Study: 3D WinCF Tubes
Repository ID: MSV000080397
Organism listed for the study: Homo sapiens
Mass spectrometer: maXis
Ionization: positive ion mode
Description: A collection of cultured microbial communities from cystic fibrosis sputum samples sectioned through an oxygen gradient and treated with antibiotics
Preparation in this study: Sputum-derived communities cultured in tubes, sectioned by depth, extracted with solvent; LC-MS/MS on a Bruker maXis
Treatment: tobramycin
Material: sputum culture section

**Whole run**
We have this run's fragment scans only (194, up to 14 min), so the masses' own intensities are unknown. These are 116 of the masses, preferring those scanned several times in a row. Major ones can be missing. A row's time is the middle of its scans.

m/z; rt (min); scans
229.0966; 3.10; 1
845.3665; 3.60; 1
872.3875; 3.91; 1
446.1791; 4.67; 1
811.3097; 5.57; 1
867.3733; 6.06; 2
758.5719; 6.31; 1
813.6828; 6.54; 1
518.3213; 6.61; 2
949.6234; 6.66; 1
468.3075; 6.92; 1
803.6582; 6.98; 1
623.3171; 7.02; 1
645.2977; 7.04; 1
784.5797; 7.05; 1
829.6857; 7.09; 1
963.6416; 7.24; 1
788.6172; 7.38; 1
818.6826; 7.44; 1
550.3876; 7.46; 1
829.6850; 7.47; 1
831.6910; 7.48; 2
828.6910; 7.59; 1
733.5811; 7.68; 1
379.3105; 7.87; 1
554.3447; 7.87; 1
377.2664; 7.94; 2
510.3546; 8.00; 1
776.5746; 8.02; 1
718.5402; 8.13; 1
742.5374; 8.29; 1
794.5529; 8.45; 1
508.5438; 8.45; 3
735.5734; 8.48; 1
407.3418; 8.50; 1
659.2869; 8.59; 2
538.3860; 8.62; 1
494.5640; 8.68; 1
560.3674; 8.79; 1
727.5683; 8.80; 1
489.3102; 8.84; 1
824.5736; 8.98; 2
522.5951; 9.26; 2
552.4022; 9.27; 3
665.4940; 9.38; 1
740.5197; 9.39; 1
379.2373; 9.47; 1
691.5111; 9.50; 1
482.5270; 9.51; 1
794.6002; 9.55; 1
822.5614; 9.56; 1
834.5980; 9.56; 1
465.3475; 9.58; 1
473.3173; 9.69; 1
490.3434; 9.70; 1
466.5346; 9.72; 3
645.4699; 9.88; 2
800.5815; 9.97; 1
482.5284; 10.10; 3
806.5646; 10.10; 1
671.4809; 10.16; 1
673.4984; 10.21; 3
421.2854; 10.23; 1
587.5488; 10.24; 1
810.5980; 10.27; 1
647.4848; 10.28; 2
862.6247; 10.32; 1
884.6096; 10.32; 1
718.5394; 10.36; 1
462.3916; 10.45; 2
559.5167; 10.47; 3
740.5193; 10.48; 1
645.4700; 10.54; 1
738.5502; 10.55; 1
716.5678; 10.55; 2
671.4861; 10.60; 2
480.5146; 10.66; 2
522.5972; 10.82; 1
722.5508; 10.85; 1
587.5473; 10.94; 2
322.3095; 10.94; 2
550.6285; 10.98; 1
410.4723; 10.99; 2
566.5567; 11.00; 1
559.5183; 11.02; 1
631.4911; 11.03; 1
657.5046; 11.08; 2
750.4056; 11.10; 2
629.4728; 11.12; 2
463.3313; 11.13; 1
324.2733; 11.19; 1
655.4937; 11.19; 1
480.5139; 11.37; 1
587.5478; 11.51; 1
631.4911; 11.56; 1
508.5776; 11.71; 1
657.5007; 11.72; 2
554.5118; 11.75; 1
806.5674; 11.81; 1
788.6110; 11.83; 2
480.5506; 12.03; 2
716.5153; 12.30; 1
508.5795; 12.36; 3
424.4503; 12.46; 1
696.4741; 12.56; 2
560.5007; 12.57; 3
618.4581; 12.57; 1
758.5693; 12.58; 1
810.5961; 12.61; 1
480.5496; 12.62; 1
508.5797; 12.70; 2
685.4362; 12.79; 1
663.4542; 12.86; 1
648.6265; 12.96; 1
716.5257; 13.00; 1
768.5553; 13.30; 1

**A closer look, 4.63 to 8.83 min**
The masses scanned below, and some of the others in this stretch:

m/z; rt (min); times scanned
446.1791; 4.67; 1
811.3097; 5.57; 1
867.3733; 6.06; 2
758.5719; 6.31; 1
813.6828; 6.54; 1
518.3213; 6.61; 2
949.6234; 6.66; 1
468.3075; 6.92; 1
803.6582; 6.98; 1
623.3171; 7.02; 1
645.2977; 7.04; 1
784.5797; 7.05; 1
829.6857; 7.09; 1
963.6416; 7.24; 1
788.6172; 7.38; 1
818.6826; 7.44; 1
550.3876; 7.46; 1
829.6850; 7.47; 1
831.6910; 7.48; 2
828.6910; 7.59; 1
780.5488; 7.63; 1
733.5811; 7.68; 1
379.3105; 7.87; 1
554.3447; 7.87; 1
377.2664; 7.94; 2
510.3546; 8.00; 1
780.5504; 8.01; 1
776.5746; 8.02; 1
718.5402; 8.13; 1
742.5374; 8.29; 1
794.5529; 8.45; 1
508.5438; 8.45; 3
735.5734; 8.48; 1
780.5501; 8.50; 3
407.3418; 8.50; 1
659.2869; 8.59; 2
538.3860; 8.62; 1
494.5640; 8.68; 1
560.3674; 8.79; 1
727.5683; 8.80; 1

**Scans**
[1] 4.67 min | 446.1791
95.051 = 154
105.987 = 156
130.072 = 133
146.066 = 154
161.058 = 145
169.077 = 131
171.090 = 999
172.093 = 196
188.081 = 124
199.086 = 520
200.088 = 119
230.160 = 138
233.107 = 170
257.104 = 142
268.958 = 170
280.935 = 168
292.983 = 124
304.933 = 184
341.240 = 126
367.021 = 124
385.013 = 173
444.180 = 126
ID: Tentatively Fumiquinazoline a, CC1NC2N(C1=O)c1ccccc1C2(O)CC1C(O)=NC(C)c2nc3ccccc3c(=O)n21 (C24H23N5O4, [M+H]+).
Candidates for C24H23N5O4 [M+H]+, with the chance of each:
  Fumiquinazoline a, CC1NC2N(C1=O)c1ccccc1C2(O)CC1C(O)=NC(C)c2nc3ccccc3c(=O)n21: 52%
  not listed: 48%
Peaks:
  m/z 233.107 C16H13N2+
  m/z 199.086 C12H11N2O+
  m/z 188.081 C10H10N3O+
  m/z 171.090 C11H11N2+
  m/z 161.058 C10H9O2+

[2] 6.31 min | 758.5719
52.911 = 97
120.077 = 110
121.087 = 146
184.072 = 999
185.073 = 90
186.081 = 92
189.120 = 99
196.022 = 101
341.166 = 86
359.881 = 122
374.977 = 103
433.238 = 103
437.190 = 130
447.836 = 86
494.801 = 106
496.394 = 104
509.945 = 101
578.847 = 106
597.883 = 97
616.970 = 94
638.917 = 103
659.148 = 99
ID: Likely the lipid PC 34:2 (C42H80NO8P, [M+H]+).
Peaks:
  m/z 496.394 C29H54NO5+
  m/z 196.022 C8H6NO5+

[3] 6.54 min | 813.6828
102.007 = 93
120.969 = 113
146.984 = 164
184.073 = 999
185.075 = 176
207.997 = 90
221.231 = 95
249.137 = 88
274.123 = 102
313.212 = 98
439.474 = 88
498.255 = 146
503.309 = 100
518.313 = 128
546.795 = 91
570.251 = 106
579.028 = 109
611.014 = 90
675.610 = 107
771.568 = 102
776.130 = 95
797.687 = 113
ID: Tentative composition C47H94N2O6P+.
Peaks:
  m/z 675.610 C39H84N2O4P+
  m/z 146.984 C4H4O4P+
  m/z 120.969 C2H2O4P+

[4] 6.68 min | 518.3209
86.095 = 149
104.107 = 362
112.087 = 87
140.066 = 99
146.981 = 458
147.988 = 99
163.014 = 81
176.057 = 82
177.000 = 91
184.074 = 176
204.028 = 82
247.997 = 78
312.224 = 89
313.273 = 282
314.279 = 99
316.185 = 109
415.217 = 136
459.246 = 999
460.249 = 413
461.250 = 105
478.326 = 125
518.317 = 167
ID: Likely the lipid LPC 16:0 (C24H50NO7P, [M+Na]+).
Peaks:
  m/z 518.317 C24H50NNaO7P+ precursor
  m/z 459.246 C21H41NaO7P+
  m/z 415.217 C19H37NaO6P+
  m/z 313.273 C19H37O3+
  m/z 146.981 C2H5NaO4P+
  m/z 104.107 C5H14NO+
  m/z 86.095 C5H12N+

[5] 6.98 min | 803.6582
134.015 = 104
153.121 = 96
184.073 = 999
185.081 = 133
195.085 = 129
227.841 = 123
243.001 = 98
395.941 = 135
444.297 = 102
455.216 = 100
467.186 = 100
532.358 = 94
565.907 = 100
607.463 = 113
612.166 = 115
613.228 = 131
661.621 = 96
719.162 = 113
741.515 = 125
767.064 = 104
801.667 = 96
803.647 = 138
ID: Tentative composition C45H92N2O7P+.
Peaks:
  m/z 607.463 C33H68O7P+
  m/z 185.081 C9H13O4+

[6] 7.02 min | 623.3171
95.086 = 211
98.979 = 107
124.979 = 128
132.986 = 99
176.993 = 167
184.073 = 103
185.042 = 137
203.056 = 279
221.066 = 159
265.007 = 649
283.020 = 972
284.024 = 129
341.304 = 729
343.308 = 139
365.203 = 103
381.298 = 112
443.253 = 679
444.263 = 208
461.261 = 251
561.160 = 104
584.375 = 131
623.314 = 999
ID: A weak lead: LPI 18:0, C27H53O12P, [M+Na]+.
Peaks:
  m/z 623.314 C27H53NaO12P+ precursor
  m/z 461.261 C21H43NaO7P+
  m/z 443.253 C21H41NaO6P+
  m/z 365.203 C15H35NaO6P+
  m/z 341.304 C21H41O3+
  m/z 265.007 C6H11NaO8P+
  m/z 221.066 C8H13O7+
  m/z 203.056 C8H11O6+
  m/z 185.042 C6H10NaO5+
  m/z 95.086 C7H11+

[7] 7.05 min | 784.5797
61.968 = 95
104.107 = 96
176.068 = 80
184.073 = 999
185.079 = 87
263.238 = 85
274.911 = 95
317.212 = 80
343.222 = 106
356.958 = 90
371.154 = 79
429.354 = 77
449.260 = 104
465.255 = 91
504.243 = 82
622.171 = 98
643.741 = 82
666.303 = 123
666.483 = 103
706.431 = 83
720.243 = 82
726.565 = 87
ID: Likely formula C44H82NO8P ([M+H]+, ion C44H83NO8P+). This scan alone may not settle the call.
Peaks:
  m/z 666.483 C38H69NO6P+
  m/z 343.222 C15H36O6P+
  m/z 317.212 C20H29O3+
  m/z 263.238 C18H31O+
  m/z 104.107 C5H14NO+

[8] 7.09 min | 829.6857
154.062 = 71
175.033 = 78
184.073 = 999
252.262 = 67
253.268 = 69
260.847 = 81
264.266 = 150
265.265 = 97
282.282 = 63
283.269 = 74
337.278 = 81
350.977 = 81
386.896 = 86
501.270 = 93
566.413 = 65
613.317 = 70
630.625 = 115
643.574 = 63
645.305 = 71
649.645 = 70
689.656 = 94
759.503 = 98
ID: Tentative composition C47H94N2O7P+. This scan alone may not settle the call.
Peaks:
  m/z 643.574 C39H80O4P+
  m/z 566.413 C29H61NO7P+
  m/z 265.265 C17H33N2+
  m/z 264.266 C18H34N+
  m/z 154.062 C4H13NO3P+

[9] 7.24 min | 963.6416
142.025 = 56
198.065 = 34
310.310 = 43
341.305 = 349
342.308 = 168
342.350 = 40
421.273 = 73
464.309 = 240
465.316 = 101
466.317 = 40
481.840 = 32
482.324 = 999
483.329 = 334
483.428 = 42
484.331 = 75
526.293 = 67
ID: Tentative composition C46H97N2O14P2+. This scan alone may not settle the call.
Peaks:
  m/z 310.310 C20H40NO+
  m/z 142.025 C2H9NO4P+

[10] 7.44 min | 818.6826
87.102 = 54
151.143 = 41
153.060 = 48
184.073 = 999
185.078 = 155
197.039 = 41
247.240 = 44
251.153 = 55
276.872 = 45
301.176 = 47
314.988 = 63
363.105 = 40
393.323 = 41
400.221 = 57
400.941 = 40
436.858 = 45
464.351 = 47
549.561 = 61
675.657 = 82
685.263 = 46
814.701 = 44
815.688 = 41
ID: Tentative composition C46H94N2O7P+. The selected precursor is its M+1 isotope peak.

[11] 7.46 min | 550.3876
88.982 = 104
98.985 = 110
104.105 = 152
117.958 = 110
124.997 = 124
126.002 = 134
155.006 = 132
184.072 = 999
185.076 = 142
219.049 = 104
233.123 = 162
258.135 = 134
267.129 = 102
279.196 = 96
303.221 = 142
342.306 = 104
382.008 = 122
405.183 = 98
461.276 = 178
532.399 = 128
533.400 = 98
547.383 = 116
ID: Tentative composition C28H57NO7P+.

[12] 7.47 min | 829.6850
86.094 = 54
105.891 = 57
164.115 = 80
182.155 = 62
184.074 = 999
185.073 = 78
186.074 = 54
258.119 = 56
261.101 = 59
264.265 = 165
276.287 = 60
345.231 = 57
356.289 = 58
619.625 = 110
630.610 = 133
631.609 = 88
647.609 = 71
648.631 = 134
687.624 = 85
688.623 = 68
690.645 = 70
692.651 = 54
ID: Tentative composition C47H94N2O7P+. This scan alone may not settle the call.
Peaks:
  m/z 690.645 C41H89NO4P+
  m/z 688.623 C44H82NO4+
  m/z 186.074 C8H12NO4+
  m/z 182.155 C11H20NO+

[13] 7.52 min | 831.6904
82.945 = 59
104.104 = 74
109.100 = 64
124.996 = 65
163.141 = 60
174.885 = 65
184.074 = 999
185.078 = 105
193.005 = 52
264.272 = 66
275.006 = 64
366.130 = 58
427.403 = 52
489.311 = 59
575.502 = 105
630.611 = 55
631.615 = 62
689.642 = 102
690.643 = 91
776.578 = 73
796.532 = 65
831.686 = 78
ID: A weak lead: SM 42:1;O3, C47H95N2O7P, [M+H]+. This scan alone may not settle the call.
Peaks:
  m/z 831.686 C47H96N2O7P+ precursor
  m/z 630.611 C42H80NO2+
  m/z 193.005 C9H6O3P+
  m/z 109.100 C8H13+

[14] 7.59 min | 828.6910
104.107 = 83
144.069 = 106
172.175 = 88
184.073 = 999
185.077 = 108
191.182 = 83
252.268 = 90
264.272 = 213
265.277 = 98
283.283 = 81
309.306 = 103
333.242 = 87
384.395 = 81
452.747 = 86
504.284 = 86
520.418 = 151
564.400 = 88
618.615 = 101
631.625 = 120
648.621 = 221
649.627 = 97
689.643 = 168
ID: Precursor loses C6H12O6 to 648.621. Fragments with one fitting formula: 104.107 C5H14NO+. No formula scored well. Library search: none.

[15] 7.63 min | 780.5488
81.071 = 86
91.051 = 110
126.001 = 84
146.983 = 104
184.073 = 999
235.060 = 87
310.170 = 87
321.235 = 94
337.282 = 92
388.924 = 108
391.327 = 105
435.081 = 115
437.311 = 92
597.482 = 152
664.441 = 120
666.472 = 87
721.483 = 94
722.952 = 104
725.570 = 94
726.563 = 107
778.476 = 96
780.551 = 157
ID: A weak lead: PC 36:5, C44H79NO8P, [M]+.
Peaks:
  m/z 780.551 C44H79NO8P+ precursor
  m/z 721.483 C41H70O8P+
  m/z 664.441 C41H63NO4P+
  m/z 235.060 C12H11O5+
  m/z 146.983 C4H4O4P+

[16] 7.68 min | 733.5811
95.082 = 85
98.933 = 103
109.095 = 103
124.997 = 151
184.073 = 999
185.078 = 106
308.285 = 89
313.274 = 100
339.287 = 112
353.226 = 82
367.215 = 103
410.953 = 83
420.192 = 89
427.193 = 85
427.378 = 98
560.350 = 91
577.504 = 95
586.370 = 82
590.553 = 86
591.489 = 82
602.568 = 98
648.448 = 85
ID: A weak lead: PC O-32:2, C40H78NO7P, [M+NH4]+. This scan alone may not settle the call.
Peaks:
  m/z 339.287 C21H39O3+
  m/z 124.997 C4HN2O3+

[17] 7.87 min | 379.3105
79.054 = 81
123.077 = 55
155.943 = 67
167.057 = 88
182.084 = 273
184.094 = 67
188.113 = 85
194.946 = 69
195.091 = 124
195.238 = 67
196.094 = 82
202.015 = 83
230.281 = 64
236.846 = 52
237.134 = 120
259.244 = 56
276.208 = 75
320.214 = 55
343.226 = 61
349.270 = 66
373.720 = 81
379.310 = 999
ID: Tentative composition C24H40N2Na+. This scan alone may not settle the call.

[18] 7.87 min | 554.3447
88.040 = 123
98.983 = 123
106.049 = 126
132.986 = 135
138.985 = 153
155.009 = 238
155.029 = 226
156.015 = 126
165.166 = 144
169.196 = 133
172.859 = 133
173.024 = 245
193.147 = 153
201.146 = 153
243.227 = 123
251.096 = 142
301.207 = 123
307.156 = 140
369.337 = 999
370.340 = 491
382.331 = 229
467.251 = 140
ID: A weak lead: LPS 20:0, C26H52NO9P, [M+H]+.
Peaks:
  m/z 382.331 C23H44NO3+
  m/z 369.337 C23H45O3+
  m/z 155.009 C3H8O5P+
  m/z 106.049 C3H8NO3+
  m/z 98.983 H4O4P+
  m/z 88.040 C3H6NO2+

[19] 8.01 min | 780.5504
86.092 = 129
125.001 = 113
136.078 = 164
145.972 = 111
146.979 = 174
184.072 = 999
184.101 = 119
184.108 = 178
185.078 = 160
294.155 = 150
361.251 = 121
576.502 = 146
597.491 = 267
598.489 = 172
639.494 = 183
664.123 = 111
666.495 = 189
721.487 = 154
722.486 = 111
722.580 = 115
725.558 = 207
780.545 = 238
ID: Likely the lipid PC 36:5 (C44H78NO8P, [M+H]+).
Peaks:
  m/z 780.545 C44H79NO8P+ precursor
  m/z 598.489 C35H69NO4P+
  m/z 184.108 C6H19NO3P+

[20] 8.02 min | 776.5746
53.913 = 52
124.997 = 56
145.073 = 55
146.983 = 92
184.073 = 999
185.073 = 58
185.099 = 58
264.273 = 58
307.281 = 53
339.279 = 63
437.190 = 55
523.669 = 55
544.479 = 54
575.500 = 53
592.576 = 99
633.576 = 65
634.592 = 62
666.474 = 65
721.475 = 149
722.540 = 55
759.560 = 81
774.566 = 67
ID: A weak lead: PC 34:1;O, C42H82NO9P, [M+H]+. This scan alone may not settle the call.
Peaks:
  m/z 722.540 C42H77NO6P+
  m/z 666.474 C34H69NO9P+
  m/z 575.500 C37H67O4+
  m/z 544.479 C32H67NO3P+
  m/z 437.190 C19H34O9P+
  m/z 146.983 C4H4O4P+

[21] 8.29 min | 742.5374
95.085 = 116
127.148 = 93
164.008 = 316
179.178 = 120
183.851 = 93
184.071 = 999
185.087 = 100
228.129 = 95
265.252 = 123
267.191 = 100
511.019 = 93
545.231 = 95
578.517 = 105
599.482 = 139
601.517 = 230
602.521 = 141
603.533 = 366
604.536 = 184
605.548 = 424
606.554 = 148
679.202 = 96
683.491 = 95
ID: Tentative composition C41H77NO8P+.
Peaks:
  m/z 605.548 C39H73O4+
  m/z 603.533 C39H71O4+
  m/z 602.521 C35H73NO4P+
  m/z 601.517 C39H69O4+
  m/z 265.252 C18H33O+
  m/z 179.178 C13H23+
  m/z 127.148 C9H19+
  m/z 95.085 C7H11+

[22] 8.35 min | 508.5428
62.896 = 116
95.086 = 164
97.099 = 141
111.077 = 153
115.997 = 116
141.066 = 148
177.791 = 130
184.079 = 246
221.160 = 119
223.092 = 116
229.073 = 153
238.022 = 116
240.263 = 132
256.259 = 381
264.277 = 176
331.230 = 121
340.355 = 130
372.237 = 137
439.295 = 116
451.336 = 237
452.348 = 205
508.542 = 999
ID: Tentative composition C34H70NO+. This scan alone may not settle the call. Some main peaks are unassigned, so the spectrum may be mixed.

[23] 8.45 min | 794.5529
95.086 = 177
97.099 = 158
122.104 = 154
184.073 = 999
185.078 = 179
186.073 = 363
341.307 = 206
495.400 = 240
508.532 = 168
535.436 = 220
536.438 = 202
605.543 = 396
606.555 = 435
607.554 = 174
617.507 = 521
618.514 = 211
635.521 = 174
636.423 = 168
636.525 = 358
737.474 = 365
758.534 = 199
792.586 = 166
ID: Precursor loses 2 H2O to 758.534. Fragments with one fitting formula: 95.086 C7H11+. No formula scored well. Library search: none.

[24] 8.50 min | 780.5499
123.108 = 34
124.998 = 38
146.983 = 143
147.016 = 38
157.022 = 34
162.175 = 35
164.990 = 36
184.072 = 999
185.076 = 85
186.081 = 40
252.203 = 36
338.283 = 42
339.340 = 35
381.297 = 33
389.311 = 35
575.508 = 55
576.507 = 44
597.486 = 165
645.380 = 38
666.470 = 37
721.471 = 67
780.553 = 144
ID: Tentative composition C42H80NNaO8P+.
Peaks:
  m/z 780.553 C42H80NNaO8P+ precursor
  m/z 721.471 C39H71NaO8P+
  m/z 146.983 C4H4O4P+

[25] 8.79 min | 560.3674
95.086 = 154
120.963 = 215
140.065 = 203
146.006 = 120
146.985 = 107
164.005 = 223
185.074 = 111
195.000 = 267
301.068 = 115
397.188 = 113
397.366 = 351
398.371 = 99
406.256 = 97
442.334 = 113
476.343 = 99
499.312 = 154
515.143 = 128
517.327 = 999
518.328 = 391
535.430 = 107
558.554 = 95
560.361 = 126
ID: A weak lead: LPE 22:0, C27H56NO7P, [M+Na]+.
Peaks:
  m/z 560.361 C27H56NNaO7P+ precursor
  m/z 517.327 C25H51NaO7P+
  m/z 499.312 C25H49NaO6P+
  m/z 476.343 C23H52NNaO5P+
  m/z 397.366 C25H49O3+
  m/z 146.985 C4H4O4P+
  m/z 95.086 C7H11+

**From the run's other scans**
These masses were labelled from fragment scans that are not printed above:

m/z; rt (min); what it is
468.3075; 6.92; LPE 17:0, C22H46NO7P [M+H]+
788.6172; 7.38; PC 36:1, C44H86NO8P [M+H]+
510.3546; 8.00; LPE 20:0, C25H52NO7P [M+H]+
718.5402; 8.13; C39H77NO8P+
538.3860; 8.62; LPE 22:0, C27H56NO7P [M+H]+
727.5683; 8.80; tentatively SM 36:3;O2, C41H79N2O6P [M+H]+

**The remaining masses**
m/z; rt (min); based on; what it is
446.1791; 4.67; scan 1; tentatively Fumiquinazoline a, C24H23N5O4 [M+H]+
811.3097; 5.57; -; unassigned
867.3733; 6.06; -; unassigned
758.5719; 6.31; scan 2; likely PC 34:2, C42H80NO8P [M+H]+
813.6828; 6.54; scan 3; tentatively C47H94N2O6P+
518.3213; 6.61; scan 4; likely LPC 16:0, C24H50NO7P [M+Na]+
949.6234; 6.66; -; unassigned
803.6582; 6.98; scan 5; tentatively C45H92N2O7P+
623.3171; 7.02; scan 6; tentatively LPI 18:0, C27H53O12P [M+Na]+
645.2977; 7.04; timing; probably [M+2Na-H]+ of the molecule that gives 623.3171 (tentatively LPI 18:0)
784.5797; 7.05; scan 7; probably C44H82NO8P [M+H]+
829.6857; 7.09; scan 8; tentatively C47H94N2O7P+
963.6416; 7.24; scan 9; tentatively C46H97N2O14P2+
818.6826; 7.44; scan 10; perhaps an isotope peak of C46H94N2O7P+
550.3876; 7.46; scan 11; tentatively C28H57NO7P+
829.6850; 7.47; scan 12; tentatively C47H94N2O7P+
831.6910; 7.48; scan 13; tentatively SM 42:1;O3, C47H95N2O7P [M+H]+
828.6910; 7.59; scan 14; unassigned
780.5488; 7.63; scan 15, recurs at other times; tentatively PC 36:5, C44H79NO8P [M]+ (perhaps background, or a peak's tail)
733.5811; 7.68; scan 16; tentatively PC O-32:2, C40H78NO7P [M+NH4]+
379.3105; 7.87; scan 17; tentatively C24H40N2Na+
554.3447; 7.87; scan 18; tentatively LPS 20:0, C26H52NO9P [M+H]+
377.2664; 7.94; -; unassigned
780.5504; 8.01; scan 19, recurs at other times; likely PC 36:5, C44H78NO8P [M+H]+ (perhaps background, or a peak's tail)
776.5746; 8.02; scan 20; tentatively PC 34:1;O, C42H82NO9P [M+H]+
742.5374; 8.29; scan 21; tentatively C41H77NO8P+
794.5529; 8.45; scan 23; unassigned
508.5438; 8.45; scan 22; tentatively C34H70NO+ (the spectrum may be mixed)
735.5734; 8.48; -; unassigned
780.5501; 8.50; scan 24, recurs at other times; tentatively C42H80NNaO8P+ (perhaps background, or a peak's tail)
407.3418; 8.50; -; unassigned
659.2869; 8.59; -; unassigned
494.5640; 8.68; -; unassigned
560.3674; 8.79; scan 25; tentatively LPE 22:0, C27H56NO7P [M+Na]+

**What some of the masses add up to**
- At 7.02 min, 2 masses probably come from one molecule, tentatively LPI 18:0 (C27H53O12P): 623.3171 [M+Na]+ and 645.2977 [M+2Na-H]+.